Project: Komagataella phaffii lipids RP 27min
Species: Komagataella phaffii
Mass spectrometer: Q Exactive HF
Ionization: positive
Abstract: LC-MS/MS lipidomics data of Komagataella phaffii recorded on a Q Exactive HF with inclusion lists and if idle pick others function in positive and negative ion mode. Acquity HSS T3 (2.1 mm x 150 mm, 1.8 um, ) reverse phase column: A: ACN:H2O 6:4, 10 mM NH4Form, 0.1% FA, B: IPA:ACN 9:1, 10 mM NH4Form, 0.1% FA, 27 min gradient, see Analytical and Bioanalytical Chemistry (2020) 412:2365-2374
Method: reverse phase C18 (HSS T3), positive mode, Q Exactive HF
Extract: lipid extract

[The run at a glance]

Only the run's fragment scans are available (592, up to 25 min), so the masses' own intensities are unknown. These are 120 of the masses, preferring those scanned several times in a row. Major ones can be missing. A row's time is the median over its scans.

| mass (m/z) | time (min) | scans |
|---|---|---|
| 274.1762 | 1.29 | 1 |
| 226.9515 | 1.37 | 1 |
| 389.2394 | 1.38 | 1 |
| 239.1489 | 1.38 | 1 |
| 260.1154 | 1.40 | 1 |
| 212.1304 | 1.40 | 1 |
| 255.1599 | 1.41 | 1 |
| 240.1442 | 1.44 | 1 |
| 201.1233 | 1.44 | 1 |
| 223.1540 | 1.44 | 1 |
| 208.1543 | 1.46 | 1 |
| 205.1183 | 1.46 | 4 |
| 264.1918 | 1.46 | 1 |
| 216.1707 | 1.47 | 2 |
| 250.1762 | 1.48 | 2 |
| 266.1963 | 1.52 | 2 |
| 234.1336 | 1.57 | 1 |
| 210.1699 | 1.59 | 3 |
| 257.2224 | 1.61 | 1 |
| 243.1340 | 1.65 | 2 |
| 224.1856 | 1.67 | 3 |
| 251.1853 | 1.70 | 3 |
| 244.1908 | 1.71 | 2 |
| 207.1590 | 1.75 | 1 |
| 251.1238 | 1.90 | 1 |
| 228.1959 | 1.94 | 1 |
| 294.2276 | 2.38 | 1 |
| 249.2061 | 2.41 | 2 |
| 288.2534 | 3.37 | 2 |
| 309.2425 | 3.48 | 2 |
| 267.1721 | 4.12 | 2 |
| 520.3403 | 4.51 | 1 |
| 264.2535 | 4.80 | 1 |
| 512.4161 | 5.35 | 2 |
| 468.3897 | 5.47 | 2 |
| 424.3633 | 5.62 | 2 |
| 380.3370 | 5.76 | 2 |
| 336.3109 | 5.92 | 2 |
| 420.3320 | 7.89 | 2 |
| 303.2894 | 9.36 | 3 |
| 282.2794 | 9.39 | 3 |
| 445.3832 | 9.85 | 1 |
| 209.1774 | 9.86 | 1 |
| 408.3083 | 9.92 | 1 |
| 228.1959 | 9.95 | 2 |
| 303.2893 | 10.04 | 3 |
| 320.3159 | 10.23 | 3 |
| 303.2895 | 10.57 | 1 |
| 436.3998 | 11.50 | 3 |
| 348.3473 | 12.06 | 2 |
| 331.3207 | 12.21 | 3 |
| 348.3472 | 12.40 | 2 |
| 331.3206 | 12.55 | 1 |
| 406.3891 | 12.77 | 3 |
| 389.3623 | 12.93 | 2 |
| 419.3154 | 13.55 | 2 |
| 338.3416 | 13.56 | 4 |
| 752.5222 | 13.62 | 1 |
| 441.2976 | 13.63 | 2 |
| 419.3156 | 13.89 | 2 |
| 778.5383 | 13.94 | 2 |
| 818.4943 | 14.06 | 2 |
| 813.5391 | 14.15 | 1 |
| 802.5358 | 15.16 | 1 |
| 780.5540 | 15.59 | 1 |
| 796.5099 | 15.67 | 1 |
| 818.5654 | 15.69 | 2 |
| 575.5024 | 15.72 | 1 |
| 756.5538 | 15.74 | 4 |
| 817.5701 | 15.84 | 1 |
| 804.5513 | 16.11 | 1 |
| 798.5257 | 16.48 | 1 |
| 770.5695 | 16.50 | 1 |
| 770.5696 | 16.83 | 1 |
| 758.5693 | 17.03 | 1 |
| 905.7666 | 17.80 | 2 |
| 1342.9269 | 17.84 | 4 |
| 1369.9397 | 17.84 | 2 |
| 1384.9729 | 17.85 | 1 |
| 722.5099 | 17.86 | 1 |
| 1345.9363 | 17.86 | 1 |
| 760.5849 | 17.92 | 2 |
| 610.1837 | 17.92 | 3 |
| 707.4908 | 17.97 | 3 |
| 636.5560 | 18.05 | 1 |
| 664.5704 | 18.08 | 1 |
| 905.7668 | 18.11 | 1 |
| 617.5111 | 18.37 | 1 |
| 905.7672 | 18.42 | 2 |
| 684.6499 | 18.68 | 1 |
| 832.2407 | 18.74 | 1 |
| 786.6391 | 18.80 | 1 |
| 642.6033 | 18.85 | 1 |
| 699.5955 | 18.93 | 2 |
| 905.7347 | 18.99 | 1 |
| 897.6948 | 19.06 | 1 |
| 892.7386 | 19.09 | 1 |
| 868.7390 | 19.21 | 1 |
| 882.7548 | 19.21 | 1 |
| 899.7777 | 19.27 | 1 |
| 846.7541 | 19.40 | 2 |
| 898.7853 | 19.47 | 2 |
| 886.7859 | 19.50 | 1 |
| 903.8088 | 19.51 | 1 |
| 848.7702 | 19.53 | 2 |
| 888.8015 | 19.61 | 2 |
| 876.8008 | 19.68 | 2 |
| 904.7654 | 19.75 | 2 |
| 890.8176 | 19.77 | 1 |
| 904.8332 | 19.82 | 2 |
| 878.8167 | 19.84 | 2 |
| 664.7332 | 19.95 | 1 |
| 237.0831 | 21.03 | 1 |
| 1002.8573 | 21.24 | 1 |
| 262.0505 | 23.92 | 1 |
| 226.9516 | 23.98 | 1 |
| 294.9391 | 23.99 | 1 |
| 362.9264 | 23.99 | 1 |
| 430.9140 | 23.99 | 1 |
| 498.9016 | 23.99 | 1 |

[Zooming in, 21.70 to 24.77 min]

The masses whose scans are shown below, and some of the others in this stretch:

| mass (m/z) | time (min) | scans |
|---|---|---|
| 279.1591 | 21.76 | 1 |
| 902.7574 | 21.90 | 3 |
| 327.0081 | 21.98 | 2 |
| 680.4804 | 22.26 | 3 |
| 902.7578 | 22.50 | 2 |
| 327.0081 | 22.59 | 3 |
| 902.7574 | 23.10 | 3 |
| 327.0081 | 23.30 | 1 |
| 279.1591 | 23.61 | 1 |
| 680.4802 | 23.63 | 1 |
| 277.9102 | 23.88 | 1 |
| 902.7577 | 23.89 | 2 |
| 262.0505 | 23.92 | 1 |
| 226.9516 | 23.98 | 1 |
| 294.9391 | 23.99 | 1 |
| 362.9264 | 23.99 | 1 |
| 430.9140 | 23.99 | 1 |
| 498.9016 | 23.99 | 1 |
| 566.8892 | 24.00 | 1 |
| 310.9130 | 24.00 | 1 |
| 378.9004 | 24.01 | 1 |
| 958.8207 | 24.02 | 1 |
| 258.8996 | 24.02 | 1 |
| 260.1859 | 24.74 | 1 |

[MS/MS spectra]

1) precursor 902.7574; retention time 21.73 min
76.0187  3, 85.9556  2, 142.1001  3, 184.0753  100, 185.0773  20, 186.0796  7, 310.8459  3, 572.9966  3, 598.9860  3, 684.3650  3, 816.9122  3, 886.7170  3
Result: [M+H]+ of PC 44:0, C52H104NO8P (rule-based lipid annotation).
Assigned peaks: 184.0753: C5H15NO4P+

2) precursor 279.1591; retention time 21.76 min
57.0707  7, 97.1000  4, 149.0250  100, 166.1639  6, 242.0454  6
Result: C16H23O4+; most likely C16H22O4 as [M+H]+. No structure assigned. Confidence 0.79. Class: Benzene and substituted derivatives.
Assigned peaks: 149.0250: C8H5O3+ | 57.0707: C4H9+

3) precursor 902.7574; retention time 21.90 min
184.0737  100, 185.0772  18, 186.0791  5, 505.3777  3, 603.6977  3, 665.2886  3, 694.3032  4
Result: Fragments are those of a phosphatidylcholine. Mass fits PC 44:0, C52H104NO8P, as [M+H]+. Only the total of carbons and double bonds is known.

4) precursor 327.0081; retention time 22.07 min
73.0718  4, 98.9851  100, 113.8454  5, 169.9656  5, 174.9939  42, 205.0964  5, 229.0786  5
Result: The ion is C9H19Cl3O4P+. Confidence 0.91.
Chance of each structure for C9H18Cl3O4P [M+H]+: Tris(1-chloro-2-propyl)phosphate, CC(CCl)OP(=O)(OC(C)CCl)OC(C)CCl 0.33 | Tris(2-chloropropyl) phosphate, CC(Cl)COP(=O)(OCC(C)Cl)OCC(C)Cl 0.19 | something else 0.48

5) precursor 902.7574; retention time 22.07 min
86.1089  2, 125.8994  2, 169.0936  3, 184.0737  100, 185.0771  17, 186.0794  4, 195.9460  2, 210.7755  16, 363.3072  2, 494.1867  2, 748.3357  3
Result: Fragments are those of a phosphatidylcholine. Mass fits PC 44:0, C52H104NO8P, as [M+H]+. Sum composition; the individual chains are not resolved.

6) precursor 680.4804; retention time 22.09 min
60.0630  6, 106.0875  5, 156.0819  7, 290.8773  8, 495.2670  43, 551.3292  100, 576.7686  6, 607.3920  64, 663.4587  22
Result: Tentative composition C42H67NO4P+. The call may need more than this one scan.

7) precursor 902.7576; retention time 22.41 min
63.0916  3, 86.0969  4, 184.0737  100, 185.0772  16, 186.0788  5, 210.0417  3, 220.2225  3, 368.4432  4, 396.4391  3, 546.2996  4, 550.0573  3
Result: phosphatidylcholine; PC 44:0; C52H104NO8P; [M+H]+. Only the total of carbons and double bonds is known.
Assigned peaks: 86.0969: C5H12N+

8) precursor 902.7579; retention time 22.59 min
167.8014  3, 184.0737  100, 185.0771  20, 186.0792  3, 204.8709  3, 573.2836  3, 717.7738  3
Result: Fragments are those of a phosphatidylcholine. Mass fits PC 44:0, C52H104NO8P, as [M+H]+. Only the total of carbons and double bonds is known.

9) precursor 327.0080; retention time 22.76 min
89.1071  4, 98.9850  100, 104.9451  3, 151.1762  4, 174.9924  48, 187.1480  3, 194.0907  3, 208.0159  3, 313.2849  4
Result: The ion is C9H19Cl3O4P+. Confidence 0.94. Class: Organic phosphoric acids and derivatives.
Chance of each structure for C9H18Cl3O4P [M+H]+: Tris(1-chloro-2-propyl)phosphate, CC(CCl)OP(=O)(OC(C)CCl)OC(C)CCl 0.33 | Tris(2-chloropropyl) phosphate, CC(Cl)COP(=O)(OCC(C)Cl)OCC(C)Cl 0.18 | bis(1-chloropropan-2-yl) 2-chloropropyl phosphate, CC(Cl)COP(=O)(OC(C)CCl)OC(C)CCl 0.04 | something else 0.45

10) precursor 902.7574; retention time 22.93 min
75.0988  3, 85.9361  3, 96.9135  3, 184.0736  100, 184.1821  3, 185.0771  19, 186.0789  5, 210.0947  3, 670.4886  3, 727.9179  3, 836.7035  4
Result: [M+H]+ of PC 44:0, C52H104NO8P (rule-based lipid annotation). Only the total of carbons and double bonds is known.

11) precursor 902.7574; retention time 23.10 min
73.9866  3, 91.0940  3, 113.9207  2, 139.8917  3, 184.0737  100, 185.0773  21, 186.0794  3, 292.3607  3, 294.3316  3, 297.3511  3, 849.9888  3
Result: phosphatidylcholine; PC 44:0; C52H104NO8P; [M+H]+. Sum composition; the individual chains are not resolved.

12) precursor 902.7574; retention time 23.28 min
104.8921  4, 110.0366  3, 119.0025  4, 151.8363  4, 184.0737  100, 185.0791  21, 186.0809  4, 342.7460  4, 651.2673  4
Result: [M+H]+ of PC 44:0, C52H104NO8P (rule-based lipid annotation).

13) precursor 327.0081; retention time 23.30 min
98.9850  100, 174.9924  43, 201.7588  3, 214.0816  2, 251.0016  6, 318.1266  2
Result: Tentative composition C9H19Cl3O4P+. The call may need more than this one scan. Confidence 0.68.

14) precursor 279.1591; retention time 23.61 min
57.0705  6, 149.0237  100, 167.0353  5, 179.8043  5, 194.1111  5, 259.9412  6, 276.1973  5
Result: Tentative composition C16H23O4+. The call may need more than this one scan. Confidence 0.63.
Assigned peaks: 167.0353: C8H7O4+ | 149.0237: C8H5O3+ | 57.0705: C4H9+

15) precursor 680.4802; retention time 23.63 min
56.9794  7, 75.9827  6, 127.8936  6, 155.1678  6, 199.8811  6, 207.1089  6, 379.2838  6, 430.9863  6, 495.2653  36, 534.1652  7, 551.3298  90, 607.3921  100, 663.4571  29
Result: Tentative composition C42H67NO4P+. The call may need more than this one scan.

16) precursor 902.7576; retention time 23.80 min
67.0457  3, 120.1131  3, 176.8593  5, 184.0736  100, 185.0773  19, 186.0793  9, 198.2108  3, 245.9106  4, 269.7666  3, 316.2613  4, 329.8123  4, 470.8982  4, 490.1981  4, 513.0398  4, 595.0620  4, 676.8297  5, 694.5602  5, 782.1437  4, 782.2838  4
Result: Fragments are those of a phosphatidylcholine. Mass fits PC 44:0, C52H104NO8P, as [M+H]+.

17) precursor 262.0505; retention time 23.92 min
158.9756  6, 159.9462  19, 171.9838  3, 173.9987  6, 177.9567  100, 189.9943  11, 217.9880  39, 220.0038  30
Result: Likely inorganic or metal-containing ion. Confidence 0.80.

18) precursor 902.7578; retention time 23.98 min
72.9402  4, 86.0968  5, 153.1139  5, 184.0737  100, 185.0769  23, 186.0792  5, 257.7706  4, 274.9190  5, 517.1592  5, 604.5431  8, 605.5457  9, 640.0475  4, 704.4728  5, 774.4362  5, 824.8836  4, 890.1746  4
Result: [M+H]+ of PC 44:0, C52H104NO8P (rule-based lipid annotation).
Assigned peaks: 86.0968: C5H12N+

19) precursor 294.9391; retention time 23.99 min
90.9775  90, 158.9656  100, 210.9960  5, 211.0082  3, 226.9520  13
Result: Likely salt cluster ion. Confidence 0.80.

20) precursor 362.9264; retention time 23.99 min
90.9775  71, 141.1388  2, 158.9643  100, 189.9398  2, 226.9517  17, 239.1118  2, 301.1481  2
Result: Likely salt cluster ion. Confidence 0.94.

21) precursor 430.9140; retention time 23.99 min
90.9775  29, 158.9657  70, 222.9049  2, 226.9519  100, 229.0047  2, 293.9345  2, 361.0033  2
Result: Likely salt cluster ion. Confidence 0.80.

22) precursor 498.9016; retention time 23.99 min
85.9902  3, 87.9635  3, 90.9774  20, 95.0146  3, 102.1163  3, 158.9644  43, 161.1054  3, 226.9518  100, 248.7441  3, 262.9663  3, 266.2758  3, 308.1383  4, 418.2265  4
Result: Likely salt cluster ion. Confidence 0.96.

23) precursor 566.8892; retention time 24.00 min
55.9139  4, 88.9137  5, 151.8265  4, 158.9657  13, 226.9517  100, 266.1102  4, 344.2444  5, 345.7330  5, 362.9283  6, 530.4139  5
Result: Likely salt cluster ion. Confidence 0.80.

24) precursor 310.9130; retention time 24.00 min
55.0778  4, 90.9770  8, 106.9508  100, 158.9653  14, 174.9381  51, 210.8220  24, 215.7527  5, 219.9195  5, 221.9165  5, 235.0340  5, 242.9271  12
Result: Likely inorganic or metal-containing ion. Confidence 0.80.

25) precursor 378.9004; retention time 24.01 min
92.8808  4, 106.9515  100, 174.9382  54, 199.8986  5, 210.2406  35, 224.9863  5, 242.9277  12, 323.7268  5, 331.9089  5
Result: Likely inorganic or metal-containing ion. Confidence 0.80.

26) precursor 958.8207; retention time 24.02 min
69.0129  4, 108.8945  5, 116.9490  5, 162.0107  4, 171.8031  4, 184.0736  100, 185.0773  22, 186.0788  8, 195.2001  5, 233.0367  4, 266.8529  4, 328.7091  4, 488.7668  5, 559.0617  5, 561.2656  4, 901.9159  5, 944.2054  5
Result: Tentative composition C56H113NO8P+.

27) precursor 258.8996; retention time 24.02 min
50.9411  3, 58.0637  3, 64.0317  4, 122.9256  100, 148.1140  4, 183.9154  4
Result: Likely inorganic or metal-containing ion. Confidence 0.65.

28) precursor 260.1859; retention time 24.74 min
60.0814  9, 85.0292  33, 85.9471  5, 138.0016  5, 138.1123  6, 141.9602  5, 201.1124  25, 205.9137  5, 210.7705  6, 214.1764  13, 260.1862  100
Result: By mass alone: 85.0292 C4H5O2+, 60.0814 C3H10N+. Commonly read as 85.0292 (the acylcarnitine marker), though other structures fit.

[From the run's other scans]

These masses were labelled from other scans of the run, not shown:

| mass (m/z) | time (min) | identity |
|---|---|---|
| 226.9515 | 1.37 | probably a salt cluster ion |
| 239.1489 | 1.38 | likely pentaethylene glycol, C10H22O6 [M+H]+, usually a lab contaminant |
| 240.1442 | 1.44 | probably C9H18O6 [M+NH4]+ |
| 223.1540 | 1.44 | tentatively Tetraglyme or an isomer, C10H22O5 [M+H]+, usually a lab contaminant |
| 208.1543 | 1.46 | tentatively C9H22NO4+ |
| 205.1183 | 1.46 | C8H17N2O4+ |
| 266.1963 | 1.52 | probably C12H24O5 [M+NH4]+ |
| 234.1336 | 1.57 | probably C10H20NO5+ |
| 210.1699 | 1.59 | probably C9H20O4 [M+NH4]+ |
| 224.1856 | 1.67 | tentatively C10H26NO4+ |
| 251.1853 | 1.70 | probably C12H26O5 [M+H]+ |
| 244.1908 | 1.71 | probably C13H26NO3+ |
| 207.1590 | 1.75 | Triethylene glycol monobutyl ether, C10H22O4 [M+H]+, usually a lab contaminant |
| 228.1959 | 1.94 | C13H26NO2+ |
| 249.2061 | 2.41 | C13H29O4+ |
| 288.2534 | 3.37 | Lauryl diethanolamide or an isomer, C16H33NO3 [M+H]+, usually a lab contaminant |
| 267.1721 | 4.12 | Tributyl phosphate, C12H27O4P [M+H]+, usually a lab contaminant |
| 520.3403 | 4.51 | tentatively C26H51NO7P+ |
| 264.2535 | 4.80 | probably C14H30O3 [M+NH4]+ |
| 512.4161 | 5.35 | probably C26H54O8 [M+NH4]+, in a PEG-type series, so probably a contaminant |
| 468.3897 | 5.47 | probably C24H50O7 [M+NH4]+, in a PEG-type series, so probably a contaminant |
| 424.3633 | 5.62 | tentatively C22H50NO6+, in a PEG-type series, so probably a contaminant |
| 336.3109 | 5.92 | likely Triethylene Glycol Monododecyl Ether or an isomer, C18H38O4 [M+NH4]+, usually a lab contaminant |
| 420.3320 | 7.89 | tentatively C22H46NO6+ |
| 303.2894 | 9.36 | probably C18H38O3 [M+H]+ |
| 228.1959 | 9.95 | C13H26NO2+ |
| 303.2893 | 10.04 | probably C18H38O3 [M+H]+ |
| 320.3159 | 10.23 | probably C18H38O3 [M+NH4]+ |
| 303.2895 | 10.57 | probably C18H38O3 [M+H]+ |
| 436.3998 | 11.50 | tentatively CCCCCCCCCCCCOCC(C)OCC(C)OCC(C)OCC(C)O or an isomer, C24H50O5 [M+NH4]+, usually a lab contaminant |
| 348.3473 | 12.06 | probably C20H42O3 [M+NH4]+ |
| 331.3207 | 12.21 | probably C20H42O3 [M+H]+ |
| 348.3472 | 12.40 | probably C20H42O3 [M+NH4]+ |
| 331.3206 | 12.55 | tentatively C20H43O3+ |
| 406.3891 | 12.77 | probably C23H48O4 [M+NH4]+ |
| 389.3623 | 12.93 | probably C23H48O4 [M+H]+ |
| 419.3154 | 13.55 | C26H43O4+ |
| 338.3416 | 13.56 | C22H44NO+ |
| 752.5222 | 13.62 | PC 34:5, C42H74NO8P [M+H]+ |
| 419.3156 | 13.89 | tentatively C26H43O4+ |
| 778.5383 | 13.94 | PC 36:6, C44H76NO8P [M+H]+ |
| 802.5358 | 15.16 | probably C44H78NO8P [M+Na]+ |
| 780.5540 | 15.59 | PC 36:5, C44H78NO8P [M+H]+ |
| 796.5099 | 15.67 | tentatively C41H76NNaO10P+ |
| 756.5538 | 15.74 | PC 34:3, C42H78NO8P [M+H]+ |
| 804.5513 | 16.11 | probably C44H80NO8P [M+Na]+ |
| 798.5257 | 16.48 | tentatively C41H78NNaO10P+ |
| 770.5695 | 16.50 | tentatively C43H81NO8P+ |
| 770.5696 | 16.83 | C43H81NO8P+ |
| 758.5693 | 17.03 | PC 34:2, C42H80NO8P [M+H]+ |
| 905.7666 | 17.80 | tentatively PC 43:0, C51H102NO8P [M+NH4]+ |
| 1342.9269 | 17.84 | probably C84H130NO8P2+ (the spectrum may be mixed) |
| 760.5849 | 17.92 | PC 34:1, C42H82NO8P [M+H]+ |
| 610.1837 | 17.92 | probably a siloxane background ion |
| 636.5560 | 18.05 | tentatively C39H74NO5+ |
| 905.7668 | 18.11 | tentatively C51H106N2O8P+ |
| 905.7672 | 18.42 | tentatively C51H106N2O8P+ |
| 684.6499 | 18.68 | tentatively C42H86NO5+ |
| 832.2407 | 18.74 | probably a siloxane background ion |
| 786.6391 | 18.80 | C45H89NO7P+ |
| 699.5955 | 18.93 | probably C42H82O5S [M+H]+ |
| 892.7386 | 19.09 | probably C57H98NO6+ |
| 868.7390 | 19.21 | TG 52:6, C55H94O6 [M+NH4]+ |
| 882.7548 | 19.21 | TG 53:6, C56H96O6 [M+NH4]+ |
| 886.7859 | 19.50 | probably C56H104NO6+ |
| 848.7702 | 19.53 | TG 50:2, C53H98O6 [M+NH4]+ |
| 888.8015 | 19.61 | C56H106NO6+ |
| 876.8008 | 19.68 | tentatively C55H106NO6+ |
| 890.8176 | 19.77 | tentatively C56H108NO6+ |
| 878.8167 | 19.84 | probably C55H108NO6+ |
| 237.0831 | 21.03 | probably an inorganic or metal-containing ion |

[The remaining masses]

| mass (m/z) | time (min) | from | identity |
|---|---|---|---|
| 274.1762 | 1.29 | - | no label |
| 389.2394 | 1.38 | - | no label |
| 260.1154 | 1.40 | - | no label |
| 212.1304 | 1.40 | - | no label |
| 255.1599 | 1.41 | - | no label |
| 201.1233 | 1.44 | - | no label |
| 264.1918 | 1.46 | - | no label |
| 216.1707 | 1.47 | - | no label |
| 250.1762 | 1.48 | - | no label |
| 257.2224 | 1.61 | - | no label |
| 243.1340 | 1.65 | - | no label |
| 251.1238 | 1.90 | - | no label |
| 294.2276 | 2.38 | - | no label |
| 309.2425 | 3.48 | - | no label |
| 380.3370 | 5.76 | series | likely an ethoxylated polymer, one of a series with steps of C2H4O |
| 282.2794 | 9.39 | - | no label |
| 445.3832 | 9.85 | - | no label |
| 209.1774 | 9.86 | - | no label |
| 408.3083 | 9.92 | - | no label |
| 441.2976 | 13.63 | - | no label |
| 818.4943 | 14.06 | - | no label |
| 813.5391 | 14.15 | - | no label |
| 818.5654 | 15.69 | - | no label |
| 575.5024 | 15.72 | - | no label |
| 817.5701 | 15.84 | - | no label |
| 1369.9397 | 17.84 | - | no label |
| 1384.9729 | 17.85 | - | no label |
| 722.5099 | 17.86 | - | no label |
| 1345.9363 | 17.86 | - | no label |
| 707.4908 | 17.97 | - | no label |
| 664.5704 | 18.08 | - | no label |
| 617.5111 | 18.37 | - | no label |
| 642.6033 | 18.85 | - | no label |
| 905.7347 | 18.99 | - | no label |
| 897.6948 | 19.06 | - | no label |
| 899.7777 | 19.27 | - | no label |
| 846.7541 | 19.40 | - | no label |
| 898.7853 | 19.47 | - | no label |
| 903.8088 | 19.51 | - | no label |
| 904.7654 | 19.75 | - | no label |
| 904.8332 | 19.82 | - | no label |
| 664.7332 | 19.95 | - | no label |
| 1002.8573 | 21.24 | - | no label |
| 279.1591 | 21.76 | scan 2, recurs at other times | probably C16H22O4 [M+H]+ (perhaps background, or a peak's tail) |
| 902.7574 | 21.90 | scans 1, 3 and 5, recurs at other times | PC 44:0, C52H104NO8P [M+H]+ (perhaps background, or a peak's tail) |
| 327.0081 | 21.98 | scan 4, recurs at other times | C9H19Cl3O4P+ (perhaps background, or a peak's tail) |
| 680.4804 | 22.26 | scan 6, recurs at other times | tentatively C42H67NO4P+ (perhaps background, or a peak's tail) |
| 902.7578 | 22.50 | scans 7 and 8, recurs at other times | PC 44:0, C52H104NO8P [M+H]+ (perhaps background, or a peak's tail) |
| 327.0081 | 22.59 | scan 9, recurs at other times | C9H19Cl3O4P+ (perhaps background, or a peak's tail) |
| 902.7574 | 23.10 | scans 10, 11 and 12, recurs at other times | PC 44:0, C52H104NO8P [M+H]+ (perhaps background, or a peak's tail) |
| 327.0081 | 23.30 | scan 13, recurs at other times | tentatively C9H19Cl3O4P+ (perhaps background, or a peak's tail) |
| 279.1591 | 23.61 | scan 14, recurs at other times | tentatively C16H23O4+ (perhaps background, or a peak's tail) |
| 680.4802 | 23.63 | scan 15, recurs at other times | tentatively C42H67NO4P+ (perhaps background, or a peak's tail) |
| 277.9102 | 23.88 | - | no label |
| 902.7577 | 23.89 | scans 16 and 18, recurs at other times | PC 44:0, C52H104NO8P [M+H]+ (perhaps background, or a peak's tail) |
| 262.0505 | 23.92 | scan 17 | probably an inorganic or metal-containing ion |
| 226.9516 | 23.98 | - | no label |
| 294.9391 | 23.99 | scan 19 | probably a salt cluster ion |
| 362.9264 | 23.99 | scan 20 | probably a salt cluster ion |
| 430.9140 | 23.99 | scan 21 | probably a salt cluster ion |
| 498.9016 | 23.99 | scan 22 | probably a salt cluster ion |
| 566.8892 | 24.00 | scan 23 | probably a salt cluster ion |
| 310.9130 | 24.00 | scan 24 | probably an inorganic or metal-containing ion |
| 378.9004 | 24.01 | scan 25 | probably an inorganic or metal-containing ion |
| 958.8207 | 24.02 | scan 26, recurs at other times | tentatively C56H113NO8P+ (perhaps background, or a peak's tail) |
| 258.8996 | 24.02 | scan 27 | probably an inorganic or metal-containing ion |
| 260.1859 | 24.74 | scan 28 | no label |